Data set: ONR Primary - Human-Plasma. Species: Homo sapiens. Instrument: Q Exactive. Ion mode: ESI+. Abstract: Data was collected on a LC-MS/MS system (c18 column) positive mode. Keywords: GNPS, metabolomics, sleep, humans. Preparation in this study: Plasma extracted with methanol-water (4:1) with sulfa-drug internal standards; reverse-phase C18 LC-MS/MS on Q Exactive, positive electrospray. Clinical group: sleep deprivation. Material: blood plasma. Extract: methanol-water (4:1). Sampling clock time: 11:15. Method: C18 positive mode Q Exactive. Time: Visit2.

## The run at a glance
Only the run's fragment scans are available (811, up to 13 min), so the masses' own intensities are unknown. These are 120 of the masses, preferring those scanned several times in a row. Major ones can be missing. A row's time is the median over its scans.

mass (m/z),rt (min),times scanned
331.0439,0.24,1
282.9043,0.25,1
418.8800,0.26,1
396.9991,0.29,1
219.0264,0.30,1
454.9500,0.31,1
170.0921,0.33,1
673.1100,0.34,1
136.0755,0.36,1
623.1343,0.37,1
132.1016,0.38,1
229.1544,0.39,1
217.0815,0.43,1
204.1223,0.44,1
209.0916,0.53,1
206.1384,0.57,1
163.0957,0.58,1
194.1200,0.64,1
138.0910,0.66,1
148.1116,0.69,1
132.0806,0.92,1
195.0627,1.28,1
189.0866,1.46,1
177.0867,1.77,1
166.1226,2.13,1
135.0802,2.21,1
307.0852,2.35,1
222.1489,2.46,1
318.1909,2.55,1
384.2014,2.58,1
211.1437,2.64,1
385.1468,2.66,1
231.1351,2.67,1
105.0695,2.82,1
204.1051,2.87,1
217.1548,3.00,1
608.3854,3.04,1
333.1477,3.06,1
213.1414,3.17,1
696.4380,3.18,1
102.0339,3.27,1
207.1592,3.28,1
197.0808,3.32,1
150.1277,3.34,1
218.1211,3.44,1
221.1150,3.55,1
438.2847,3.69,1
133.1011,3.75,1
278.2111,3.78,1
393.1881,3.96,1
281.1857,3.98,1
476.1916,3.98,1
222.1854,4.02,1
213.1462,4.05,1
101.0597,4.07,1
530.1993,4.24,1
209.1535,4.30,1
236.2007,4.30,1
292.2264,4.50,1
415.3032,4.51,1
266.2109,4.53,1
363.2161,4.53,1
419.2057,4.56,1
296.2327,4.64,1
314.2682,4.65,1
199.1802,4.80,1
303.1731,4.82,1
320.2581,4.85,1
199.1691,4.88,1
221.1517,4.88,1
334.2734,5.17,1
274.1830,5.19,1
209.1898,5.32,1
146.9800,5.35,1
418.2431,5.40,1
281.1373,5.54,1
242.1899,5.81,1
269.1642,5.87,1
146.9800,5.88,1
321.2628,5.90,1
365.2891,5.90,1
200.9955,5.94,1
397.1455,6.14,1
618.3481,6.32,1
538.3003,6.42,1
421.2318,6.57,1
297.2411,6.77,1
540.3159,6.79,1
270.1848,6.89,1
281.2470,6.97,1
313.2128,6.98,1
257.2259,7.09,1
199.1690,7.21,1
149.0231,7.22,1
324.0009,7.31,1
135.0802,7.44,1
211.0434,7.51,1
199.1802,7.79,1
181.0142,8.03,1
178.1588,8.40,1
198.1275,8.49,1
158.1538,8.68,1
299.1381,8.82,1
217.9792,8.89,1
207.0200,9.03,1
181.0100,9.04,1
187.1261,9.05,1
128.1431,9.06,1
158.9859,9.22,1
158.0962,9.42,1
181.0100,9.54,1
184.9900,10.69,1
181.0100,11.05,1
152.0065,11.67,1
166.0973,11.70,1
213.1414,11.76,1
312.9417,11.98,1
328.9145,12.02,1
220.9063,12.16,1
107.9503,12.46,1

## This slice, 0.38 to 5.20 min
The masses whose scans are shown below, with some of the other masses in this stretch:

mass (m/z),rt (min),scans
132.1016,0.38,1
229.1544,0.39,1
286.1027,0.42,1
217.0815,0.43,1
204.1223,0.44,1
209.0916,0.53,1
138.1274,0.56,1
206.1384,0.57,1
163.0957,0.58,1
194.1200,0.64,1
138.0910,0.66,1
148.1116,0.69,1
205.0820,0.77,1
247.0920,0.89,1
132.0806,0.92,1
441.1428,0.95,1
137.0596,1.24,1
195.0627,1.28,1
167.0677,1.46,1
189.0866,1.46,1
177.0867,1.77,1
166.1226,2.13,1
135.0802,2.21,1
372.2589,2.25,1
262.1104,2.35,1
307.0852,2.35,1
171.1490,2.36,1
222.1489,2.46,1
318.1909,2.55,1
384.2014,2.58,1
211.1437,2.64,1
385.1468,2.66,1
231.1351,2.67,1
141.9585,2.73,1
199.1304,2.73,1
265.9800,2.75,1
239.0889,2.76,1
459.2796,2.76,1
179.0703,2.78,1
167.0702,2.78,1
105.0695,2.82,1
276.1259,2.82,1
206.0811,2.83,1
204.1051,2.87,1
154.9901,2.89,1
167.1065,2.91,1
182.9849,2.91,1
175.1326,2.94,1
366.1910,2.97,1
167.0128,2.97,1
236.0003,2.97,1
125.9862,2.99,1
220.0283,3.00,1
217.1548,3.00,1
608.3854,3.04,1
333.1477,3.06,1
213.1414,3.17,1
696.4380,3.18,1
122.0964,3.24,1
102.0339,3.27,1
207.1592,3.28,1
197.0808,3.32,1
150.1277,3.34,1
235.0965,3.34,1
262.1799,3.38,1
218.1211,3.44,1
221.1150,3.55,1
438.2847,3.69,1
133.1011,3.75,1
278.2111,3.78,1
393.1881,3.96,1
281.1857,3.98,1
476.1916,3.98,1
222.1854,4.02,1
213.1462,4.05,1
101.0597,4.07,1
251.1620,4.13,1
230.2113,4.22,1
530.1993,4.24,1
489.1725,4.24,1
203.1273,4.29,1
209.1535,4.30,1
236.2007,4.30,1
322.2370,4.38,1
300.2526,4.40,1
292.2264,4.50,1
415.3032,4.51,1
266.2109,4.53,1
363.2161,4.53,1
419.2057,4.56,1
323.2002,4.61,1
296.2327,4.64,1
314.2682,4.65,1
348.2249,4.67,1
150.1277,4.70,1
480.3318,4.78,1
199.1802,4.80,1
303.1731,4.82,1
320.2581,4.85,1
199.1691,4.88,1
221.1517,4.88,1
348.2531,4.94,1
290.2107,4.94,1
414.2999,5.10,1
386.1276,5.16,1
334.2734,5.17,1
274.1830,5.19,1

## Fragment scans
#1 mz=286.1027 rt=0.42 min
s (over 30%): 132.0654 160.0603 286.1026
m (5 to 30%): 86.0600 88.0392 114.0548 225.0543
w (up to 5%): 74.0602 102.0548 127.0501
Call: Best ion formula, uncertain: C11H16N3O6+. Likely class: Carboxylic acids and derivatives.
Peak assignments: 74.0602 C3H8NO+; 86.0600 C4H8NO+; 88.0392 C3H6NO2+; 102.0548 C4H8NO2+; 114.0548 C5H8NO2+; 127.0501 C5H7N2O2+; 132.0654 C5H10NO3+; 160.0603 C6H10NO4+; 286.1026 C11H16N3O6+ precursor
Candidates for C11H15N3O6 [M+H]+, with the chance of each: Cc1ncc(C(=O)O)n1CCN(CC(=O)O)CC(=O)O (in silico) 0.07; Cc1cn(CCN(CC(=O)O)CC(=O)O)c(=O)[nH]c1=O (in silico) 0.03; not listed 0.90

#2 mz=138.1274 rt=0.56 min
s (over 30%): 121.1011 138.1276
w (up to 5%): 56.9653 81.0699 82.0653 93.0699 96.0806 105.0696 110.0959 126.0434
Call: Ion formula C9H16N+; adduct and structure open.
Peak assignments: 93.0699 C7H9+; 96.0806 C6H10N+; 110.0959 C7H12N+; 121.1011 C9H13+; 138.1276 C9H16N+ precursor

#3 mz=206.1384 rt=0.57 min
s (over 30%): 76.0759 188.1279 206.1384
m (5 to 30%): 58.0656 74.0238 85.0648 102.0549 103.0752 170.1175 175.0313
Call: [M+H]+, C9H19NO4, CC(C)(CO)C(O)C(=O)NCCCO, Dexpanthenol [level 2]. (Fatty Acyls).
Peak assignments: 58.0656 C3H8N+; 74.0238 C2H4NO2+; 76.0759 C3H10NO+; 85.0648 C5H9O+; 102.0549 C4H8NO2+ from *C(=O)NCCCO; 103.0752 C5H11O2+ from *C(O)C(C)(C)CO; 170.1175 C9H16NO2+; 188.1279 C9H18NO3+; 206.1384 C9H20NO4+ precursor

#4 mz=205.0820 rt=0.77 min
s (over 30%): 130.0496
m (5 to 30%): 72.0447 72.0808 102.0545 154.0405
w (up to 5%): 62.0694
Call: Likely formula C7H12N2O5 ([M+H]+, ion C7H13N2O5+). Likely class: Carboxylic acids and derivatives.
Peak assignments: 72.0447 C3H6NO+; 72.0808 C4H10N+; 102.0545 C4H8NO2+; 130.0496 C5H8NO3+
Candidates for C7H12N2O5 [M+H]+, with the chance of each: O=CN(CCNCC(=O)O)CC(=O)O (in silico) 0.16; glycyl-glutamate, NCC(=O)NC(CCC(=O)O)C(=O)O 0.09; not listed 0.75

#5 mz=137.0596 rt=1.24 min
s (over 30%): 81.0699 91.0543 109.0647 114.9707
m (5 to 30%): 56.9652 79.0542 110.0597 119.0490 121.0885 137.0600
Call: Ion formula C8H9O2+; adduct and structure open.
Peak assignments: 79.0542 C6H7+; 81.0699 C6H9+; 91.0543 C7H7+; 109.0647 C7H9O+; 119.0490 C8H7O+; 137.0600 C8H9O2+ precursor

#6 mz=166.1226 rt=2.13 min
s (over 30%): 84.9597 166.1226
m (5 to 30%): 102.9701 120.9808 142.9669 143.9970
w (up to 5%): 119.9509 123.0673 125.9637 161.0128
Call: Best ion formula, uncertain: C10H16NO+. Some main peaks are unassigned, so the spectrum may be mixed.

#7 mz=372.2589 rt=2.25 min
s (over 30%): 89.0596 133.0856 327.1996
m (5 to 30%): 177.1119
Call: Likely formula C16H34O8 ([M+NH4]+, ion C16H38NO8+). Likely class: Organooxygen compounds.
Peak assignments: 89.0596 C4H9O2+; 133.0856 C6H13O3+; 177.1119 C8H17O4+
Candidates for C16H34O8 [M+NH4]+, with the chance of each: CCOCCOCCOCCOCCOCCOCCOCCO 0.20; not listed 0.80

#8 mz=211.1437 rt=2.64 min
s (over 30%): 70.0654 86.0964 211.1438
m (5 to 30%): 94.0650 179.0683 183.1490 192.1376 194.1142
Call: Likely formula C11H18N2O2 ([M+H]+, ion C11H19N2O2+). Likely class: Carboxylic acids and derivatives.
Peak assignments: 70.0654 C4H8N+; 86.0964 C5H12N+; 94.0650 C6H8N+; 183.1490 C10H19N2O+; 211.1438 C11H19N2O2+ precursor
Candidates for C11H18N2O2 [M+H]+, with the chance of each: Cyclo(proline-leucine), CC(C)CC1NC(=O)C2CCCN2C1=O 0.48; not listed 0.52

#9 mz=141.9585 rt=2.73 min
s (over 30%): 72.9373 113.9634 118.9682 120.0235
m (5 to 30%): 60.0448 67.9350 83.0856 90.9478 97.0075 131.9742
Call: Likely inorganic or metal-containing ion.

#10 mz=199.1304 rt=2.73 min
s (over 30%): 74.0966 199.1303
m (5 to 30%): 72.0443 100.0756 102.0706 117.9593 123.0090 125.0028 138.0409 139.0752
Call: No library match. Formula: undetermined. By mass alone: 139.0752 C8H11O2+, 74.0966 C4H12N+.

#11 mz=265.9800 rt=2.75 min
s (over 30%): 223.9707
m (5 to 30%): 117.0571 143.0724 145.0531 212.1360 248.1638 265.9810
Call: Likely formula C11H8BrNO2 ([M+H]+, ion C11H9BrNO2+).
Peak assignments: 117.0571 C8H7N+•; 143.0724 C10H9N+•; 223.9707 C9H7BrNO+; 265.9810 C11H9BrNO2+ precursor

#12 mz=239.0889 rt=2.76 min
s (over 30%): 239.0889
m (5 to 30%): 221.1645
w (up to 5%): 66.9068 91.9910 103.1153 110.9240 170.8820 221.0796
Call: Ion formula C10H16NaO5+; adduct and structure open. Another ion of the same compound would help confirm this.

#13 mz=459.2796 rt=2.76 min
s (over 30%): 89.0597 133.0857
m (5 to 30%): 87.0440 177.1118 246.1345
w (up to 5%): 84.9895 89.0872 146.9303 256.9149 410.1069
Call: [M+H]+ of C20H42O11, probably decaethylene glycol, OCCOCCOCCOCCOCCOCCOCCOCCOCCOCCO. Likely class: Organooxygen compounds.
Peak assignments: 87.0440 C4H7O2+; 89.0597 C4H9O2+ from *CCOCCO; 133.0857 C6H13O3+ from *CCOCCOCCO; 177.1118 C8H17O4+ from *CCOCCOCCOCCO
Candidates for C20H42O11 [M+H]+, with the chance of each: decaethylene glycol, OCCOCCOCCOCCOCCOCCOCCOCCOCCOCCO 0.89; not listed 0.11

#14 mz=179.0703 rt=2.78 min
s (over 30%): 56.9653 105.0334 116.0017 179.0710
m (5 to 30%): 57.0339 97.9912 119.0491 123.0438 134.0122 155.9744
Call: Best ion formula, uncertain: C10H11O3+. This spectrum alone may not be enough to confirm it.

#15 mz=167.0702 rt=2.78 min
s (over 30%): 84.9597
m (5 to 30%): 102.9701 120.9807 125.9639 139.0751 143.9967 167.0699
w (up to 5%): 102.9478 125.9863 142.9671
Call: Likely formula C9H10O3 ([M+H]+, ion C9H11O3+). Some main peaks are unassigned, so the spectrum may be mixed.

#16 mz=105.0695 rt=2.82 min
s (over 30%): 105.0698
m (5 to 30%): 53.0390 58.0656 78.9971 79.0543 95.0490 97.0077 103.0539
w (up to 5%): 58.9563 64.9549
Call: Ion formula C8H9+; adduct and structure open. A better scan would help confirm this.

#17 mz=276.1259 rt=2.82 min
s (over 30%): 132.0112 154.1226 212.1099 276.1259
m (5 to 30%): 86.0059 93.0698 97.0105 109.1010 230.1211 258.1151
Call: [M+H]+ of C12H21NO4S; best candidate, uncertain: 2-(7-carboxyheptyl)-1,3-thiazolidine-4-carboxylic acid, O=C(O)CCCCCCCC1NC(C(=O)O)CS1. Likely class: Carboxylic acids and derivatives.
Peak assignments: 86.0059 C3H4NS+; 93.0698 C7H9+; 97.0105 C5H5S+; 109.1010 C8H13+; 132.0112 C4H6NO2S+; 154.1226 C9H16NO+; 212.1099 C11H18NOS+; 230.1211 C11H20NO2S+; 258.1151 C12H20NO3S+; 276.1259 C12H22NO4S+ precursor
Candidates for C12H21NO4S [M+H]+, with the chance of each: 2-(7-carboxyheptyl)-1,3-thiazolidine-4-carboxylic acid, O=C(O)CCCCCCCC1NC(C(=O)O)CS1 0.68; not listed 0.32

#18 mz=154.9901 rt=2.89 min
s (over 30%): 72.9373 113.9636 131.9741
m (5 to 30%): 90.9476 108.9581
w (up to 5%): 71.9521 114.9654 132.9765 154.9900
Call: Likely inorganic or metal-containing ion.

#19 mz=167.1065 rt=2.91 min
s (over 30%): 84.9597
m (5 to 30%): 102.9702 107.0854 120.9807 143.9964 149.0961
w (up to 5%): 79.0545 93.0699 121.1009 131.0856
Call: Best ion formula, uncertain: C10H15O2+. Some main peaks are unassigned, so the spectrum may be mixed.

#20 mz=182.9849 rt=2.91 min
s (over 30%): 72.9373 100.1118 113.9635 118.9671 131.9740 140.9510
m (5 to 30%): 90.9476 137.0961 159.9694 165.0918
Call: Likely inorganic or metal-containing ion. A better scan would help confirm this.

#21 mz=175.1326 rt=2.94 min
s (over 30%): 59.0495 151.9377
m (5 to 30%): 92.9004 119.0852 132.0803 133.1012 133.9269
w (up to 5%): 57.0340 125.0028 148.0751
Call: Likely formula C9H18O3 ([M+H]+, ion C9H19O3+). A better scan would help confirm this.
Peak assignments: 57.0340 C3H5O+; 59.0495 C3H7O+
Candidates for C9H18O3 [M+H]+, with the chance of each: 2,4,6-Triethyl-1,3,5-trioxane, CCC1OC(CC)OC(CC)O1 0.44; not listed 0.56

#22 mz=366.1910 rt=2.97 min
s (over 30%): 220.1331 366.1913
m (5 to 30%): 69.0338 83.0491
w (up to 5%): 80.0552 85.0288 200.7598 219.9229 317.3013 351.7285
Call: Best ion formula, uncertain: C19H28NO6+. A better scan would help confirm this.
Peak assignments: 69.0338 C4H5O+; 83.0491 C5H7O+; 85.0288 C4H5O2+; 220.1331 C13H18NO2+; 366.1913 C19H28NO6+ precursor

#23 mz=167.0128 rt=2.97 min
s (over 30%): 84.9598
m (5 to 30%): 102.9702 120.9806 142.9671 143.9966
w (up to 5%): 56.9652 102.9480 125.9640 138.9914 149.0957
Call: Likely inorganic or metal-containing ion.

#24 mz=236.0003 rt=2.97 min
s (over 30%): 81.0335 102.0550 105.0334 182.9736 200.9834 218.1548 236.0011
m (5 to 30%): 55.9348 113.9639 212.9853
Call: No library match. Formula: undetermined.

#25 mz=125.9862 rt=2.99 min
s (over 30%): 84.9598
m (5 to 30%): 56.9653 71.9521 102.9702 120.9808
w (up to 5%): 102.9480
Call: Reads as calcium adduct ion (CaC3H4NO2+).

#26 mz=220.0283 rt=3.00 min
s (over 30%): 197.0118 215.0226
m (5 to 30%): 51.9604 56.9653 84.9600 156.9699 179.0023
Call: Likely metal adduct ion.

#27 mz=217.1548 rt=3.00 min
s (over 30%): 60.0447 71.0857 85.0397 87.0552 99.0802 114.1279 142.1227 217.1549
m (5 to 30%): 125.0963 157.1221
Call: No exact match. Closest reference: prima-1, O=C1C2CCN(CC2)C1(CO)CO ([M+NH4]+ 203.1390), shifted by +14.0157 (+CH2). 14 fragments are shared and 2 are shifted. So [M+NH4]+ of C10H17NO3. Suggests one more CH2 (methylated form or homolog). The scaffold is a hypothesis.
Peak assignments: 60.0447 C2H6NO+; 71.0857 C5H11+; 85.0397 C3H5N2O+; 87.0552 C3H7N2O+; 99.0802 C6H11O+; 114.1279 C7H16N+; 125.0963 C8H13O+; 142.1227 C8H16NO+; 157.1221 C9H17O2+; 217.1549 C10H21N2O3+ precursor

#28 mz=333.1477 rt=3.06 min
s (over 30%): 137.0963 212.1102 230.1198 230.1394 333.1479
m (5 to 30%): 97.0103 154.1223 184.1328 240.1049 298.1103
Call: Likely formula C14H24N2O5S ([M+H]+, ion C14H25N2O5S+). Likely class: Carboxylic acids and derivatives.
Peak assignments: 97.0103 C5H5S+; 137.0963 C9H13O+; 154.1223 C9H16NO+; 184.1328 C10H18NO2+; 212.1102 C11H18NOS+; 230.1198 C11H20NO2S+; 230.1394 C11H20NO4+; 240.1049 C12H18NO2S+; 298.1103 C14H20NO4S+; 333.1479 C14H25N2O5S+ precursor
Candidates for C14H24N2O5S [M+H]+, with the chance of each: O=C(O)CCCCCCCC1NC(C(=O)NCC(=O)O)CS1 (in silico) 0.17; not listed 0.83

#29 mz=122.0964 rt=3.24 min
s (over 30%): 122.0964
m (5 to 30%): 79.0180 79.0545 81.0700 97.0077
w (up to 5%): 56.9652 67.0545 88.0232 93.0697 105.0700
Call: Ion formula C8H12N+; adduct and structure open.
Peak assignments: 67.0545 C5H7+; 79.0545 C6H7+; 81.0700 C6H9+; 93.0697 C7H9+; 105.0700 C8H9+; 122.0964 C8H12N+ precursor

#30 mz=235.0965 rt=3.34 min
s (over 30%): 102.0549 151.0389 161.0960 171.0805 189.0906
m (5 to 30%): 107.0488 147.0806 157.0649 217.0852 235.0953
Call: Likely formula C13H14O4 ([M+H]+, ion C13H15O4+).
Peak assignments: 107.0488 C7H7O+; 147.0806 C10H11O+; 151.0389 C8H7O3+; 157.0649 C11H9O+; 161.0960 C11H13O+; 171.0805 C12H11O+; 189.0906 C12H13O2+; 217.0852 C13H13O3+; 235.0953 C13H15O4+ precursor

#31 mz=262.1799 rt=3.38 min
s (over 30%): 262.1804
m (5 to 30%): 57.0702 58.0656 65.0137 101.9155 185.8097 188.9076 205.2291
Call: Best ion formula, uncertain: C16H24NO2+.

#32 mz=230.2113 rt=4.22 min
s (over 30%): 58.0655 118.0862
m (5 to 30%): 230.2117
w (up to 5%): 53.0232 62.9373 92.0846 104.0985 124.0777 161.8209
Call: Likely formula C13H27NO2 ([M+H]+, ion C13H28NO2+). Likely class: Carboxylic acids and derivatives.
Peak assignments: 58.0655 C3H8N+; 118.0862 C5H12NO2+; 230.2117 C13H28NO2+ precursor

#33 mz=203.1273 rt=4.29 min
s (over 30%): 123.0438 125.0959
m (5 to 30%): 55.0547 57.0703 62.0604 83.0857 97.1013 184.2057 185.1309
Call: Likely formula C10H18O4 ([M+H]+, ion C10H19O4+).
Peak assignments: 55.0547 C4H7+; 57.0703 C4H9+; 83.0857 C6H11+; 97.1013 C7H13+; 123.0438 C7H7O2+; 125.0959 C8H13O+

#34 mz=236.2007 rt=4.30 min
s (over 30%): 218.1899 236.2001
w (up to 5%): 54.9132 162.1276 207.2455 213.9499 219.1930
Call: Likely formula C15H25NO ([M+H]+, ion C15H26NO+).
Peak assignments: 162.1276 C11H16N+; 218.1899 C15H24N+; 236.2001 C15H26NO+ precursor

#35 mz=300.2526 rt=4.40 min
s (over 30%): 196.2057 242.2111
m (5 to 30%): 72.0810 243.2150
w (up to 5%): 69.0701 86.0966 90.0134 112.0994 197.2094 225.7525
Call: Likely formula C17H33NO3 ([M+H]+, ion C17H34NO3+). Likely class: Carboxylic acids and derivatives.
Peak assignments: 72.0810 C4H10N+; 196.2057 C13H26N+; 242.2111 C14H28NO2+

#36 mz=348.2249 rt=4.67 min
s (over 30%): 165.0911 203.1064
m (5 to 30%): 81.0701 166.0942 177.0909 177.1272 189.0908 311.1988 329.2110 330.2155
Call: Likely formula C21H30O4 ([M+H]+, ion C21H31O4+). The selected precursor is its M+1 isotope peak.

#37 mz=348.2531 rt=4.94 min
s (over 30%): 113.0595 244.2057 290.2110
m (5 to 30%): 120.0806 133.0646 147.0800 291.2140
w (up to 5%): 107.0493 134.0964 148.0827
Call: Ion formula C21H34NO3+; adduct and structure open. Likely class: Carboxylic acids and derivatives.
Peak assignments: 113.0595 C6H9O2+; 120.0806 C8H10N+; 133.0646 C9H9O+; 147.0800 C10H11O+; 244.2057 C17H26N+; 290.2110 C18H28NO2+

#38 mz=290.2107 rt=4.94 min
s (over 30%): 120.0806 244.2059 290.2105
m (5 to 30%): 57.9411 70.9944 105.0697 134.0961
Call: Ion formula C18H28NO2+; adduct and structure open. Likely class: Carboxylic acids and derivatives.
Peak assignments: 105.0697 C8H9+; 120.0806 C8H10N+; 134.0961 C9H12N+; 244.2059 C17H26N+; 290.2105 C18H28NO2+ precursor

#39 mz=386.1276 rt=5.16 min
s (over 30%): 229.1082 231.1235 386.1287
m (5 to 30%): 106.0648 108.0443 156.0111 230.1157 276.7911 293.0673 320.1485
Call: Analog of Sulfapyrazole (Cc1cc(NS(=O)(=O)c2ccc(N)cc2)n(-c2ccccc2)n1); mass difference +57.0215, +C2H3NO. (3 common, 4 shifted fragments) Ion C18H20N5O3S+, neutral C18H19N5O3S. Treat the relationship as a lead only.
Peak assignments: 106.0648 C7H8N+; 108.0443 C6H6NO+; 156.0111 C6H6NO2S+; 229.1082 C12H13N4O+; 230.1157 C12H14N4O+•; 231.1235 C12H15N4O+; 293.0673 C15H9N4O3+; 386.1287 C18H20N5O3S+ precursor

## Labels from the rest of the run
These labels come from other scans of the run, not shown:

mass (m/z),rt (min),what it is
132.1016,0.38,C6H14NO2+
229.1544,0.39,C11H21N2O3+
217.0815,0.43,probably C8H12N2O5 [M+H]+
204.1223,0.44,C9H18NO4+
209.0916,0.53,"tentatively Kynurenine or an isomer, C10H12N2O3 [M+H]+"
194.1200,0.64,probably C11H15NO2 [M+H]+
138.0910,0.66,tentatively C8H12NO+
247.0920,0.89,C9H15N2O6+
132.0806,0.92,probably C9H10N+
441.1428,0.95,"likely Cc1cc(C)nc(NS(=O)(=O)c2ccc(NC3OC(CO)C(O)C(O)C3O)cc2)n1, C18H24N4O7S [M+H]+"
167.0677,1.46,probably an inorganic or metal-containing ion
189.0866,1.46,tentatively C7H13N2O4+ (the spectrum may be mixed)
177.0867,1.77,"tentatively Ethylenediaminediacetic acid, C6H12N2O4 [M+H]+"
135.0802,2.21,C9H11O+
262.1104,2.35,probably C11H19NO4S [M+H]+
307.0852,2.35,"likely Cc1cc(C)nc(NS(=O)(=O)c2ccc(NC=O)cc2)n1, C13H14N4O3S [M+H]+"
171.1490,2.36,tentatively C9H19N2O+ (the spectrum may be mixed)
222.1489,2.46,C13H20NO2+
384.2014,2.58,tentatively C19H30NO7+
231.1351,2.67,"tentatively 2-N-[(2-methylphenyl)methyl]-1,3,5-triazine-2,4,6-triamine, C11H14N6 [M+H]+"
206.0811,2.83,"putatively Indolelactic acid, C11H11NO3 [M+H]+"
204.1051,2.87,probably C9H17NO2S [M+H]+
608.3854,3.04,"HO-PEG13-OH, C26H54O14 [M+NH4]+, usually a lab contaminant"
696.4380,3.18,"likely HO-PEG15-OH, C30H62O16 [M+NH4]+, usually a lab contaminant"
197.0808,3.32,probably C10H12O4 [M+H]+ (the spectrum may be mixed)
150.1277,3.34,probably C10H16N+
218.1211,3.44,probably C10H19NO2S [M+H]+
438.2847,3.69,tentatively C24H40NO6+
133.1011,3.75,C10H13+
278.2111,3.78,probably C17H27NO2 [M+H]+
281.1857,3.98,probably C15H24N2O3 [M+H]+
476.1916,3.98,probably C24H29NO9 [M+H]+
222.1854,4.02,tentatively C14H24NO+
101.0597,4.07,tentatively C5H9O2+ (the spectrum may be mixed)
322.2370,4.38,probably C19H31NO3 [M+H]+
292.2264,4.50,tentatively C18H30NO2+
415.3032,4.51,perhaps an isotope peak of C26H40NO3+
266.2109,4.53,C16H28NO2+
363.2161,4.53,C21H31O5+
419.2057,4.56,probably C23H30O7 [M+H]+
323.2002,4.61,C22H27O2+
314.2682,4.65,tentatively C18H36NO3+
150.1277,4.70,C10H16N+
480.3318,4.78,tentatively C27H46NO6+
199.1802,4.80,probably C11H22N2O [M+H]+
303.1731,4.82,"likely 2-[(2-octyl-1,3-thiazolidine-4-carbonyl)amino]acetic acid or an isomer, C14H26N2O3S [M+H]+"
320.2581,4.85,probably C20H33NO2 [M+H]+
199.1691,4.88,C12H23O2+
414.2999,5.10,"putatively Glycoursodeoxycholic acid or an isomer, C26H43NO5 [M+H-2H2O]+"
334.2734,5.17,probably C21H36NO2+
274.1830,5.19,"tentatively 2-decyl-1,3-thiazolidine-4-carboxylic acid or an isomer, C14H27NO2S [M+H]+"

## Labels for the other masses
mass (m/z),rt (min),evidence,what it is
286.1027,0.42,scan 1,tentatively C11H16N3O6+
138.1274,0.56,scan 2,C9H16N+
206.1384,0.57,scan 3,"putatively Dexpanthenol, C9H19NO4 [M+H]+"
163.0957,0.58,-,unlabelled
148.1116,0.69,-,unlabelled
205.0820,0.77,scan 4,probably C7H12N2O5 [M+H]+
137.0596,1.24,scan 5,C8H9O2+
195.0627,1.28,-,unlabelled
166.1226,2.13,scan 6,tentatively C10H16NO+ (the spectrum may be mixed)
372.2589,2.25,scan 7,probably C16H34O8 [M+NH4]+
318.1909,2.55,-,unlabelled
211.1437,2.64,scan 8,probably C11H18N2O2 [M+H]+
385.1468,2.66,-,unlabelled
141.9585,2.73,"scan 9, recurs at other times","probably an inorganic or metal-containing ion (perhaps background, or a peak's tail)"
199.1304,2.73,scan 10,unlabelled
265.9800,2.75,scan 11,probably C11H8BrNO2 [M+H]+
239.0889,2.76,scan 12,probably C10H16NaO5+
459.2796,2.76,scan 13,"likely decaethylene glycol, C20H42O11 [M+H]+, usually a lab contaminant"
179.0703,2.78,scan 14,tentatively C10H11O3+
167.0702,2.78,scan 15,probably C9H10O3 [M+H]+ (the spectrum may be mixed)
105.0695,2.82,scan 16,probably C8H9+
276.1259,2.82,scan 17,"tentatively 2-(7-carboxyheptyl)-1,3-thiazolidine-4-carboxylic acid, C12H21NO4S [M+H]+"
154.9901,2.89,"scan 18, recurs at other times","probably an inorganic or metal-containing ion (perhaps background, or a peak's tail)"
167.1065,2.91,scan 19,tentatively C10H15O2+ (the spectrum may be mixed)
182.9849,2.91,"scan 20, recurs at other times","probably an inorganic or metal-containing ion (perhaps background, or a peak's tail)"
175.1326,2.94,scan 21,probably C9H18O3 [M+H]+
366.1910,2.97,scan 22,tentatively C19H28NO6+
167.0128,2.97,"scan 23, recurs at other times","probably an inorganic or metal-containing ion (perhaps background, or a peak's tail)"
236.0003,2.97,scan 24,unlabelled
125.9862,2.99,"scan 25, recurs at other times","probably a calcium adduct ion (perhaps background, or a peak's tail)"
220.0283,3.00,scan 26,probably a metal adduct ion
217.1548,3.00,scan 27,probably C10H17NO3 [M+NH4]+
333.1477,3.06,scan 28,probably C14H24N2O5S [M+H]+
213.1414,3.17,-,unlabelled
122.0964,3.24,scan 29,C8H12N+
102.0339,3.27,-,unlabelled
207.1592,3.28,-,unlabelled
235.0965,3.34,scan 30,probably C13H14O4 [M+H]+
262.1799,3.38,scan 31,tentatively C16H24NO2+
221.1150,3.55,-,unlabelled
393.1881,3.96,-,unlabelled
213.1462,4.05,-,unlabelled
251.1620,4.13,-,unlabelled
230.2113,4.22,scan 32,probably C13H27NO2 [M+H]+
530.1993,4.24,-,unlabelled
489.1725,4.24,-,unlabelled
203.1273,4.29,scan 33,probably C10H18O4 [M+H]+
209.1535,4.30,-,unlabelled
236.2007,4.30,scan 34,probably C15H25NO [M+H]+
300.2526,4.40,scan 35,probably C17H33NO3 [M+H]+
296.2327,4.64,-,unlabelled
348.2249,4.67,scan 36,perhaps an isotope peak of C21H31O4+
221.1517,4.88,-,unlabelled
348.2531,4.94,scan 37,C21H34NO3+
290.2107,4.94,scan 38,C18H28NO2+
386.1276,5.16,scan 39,C18H20N5O3S+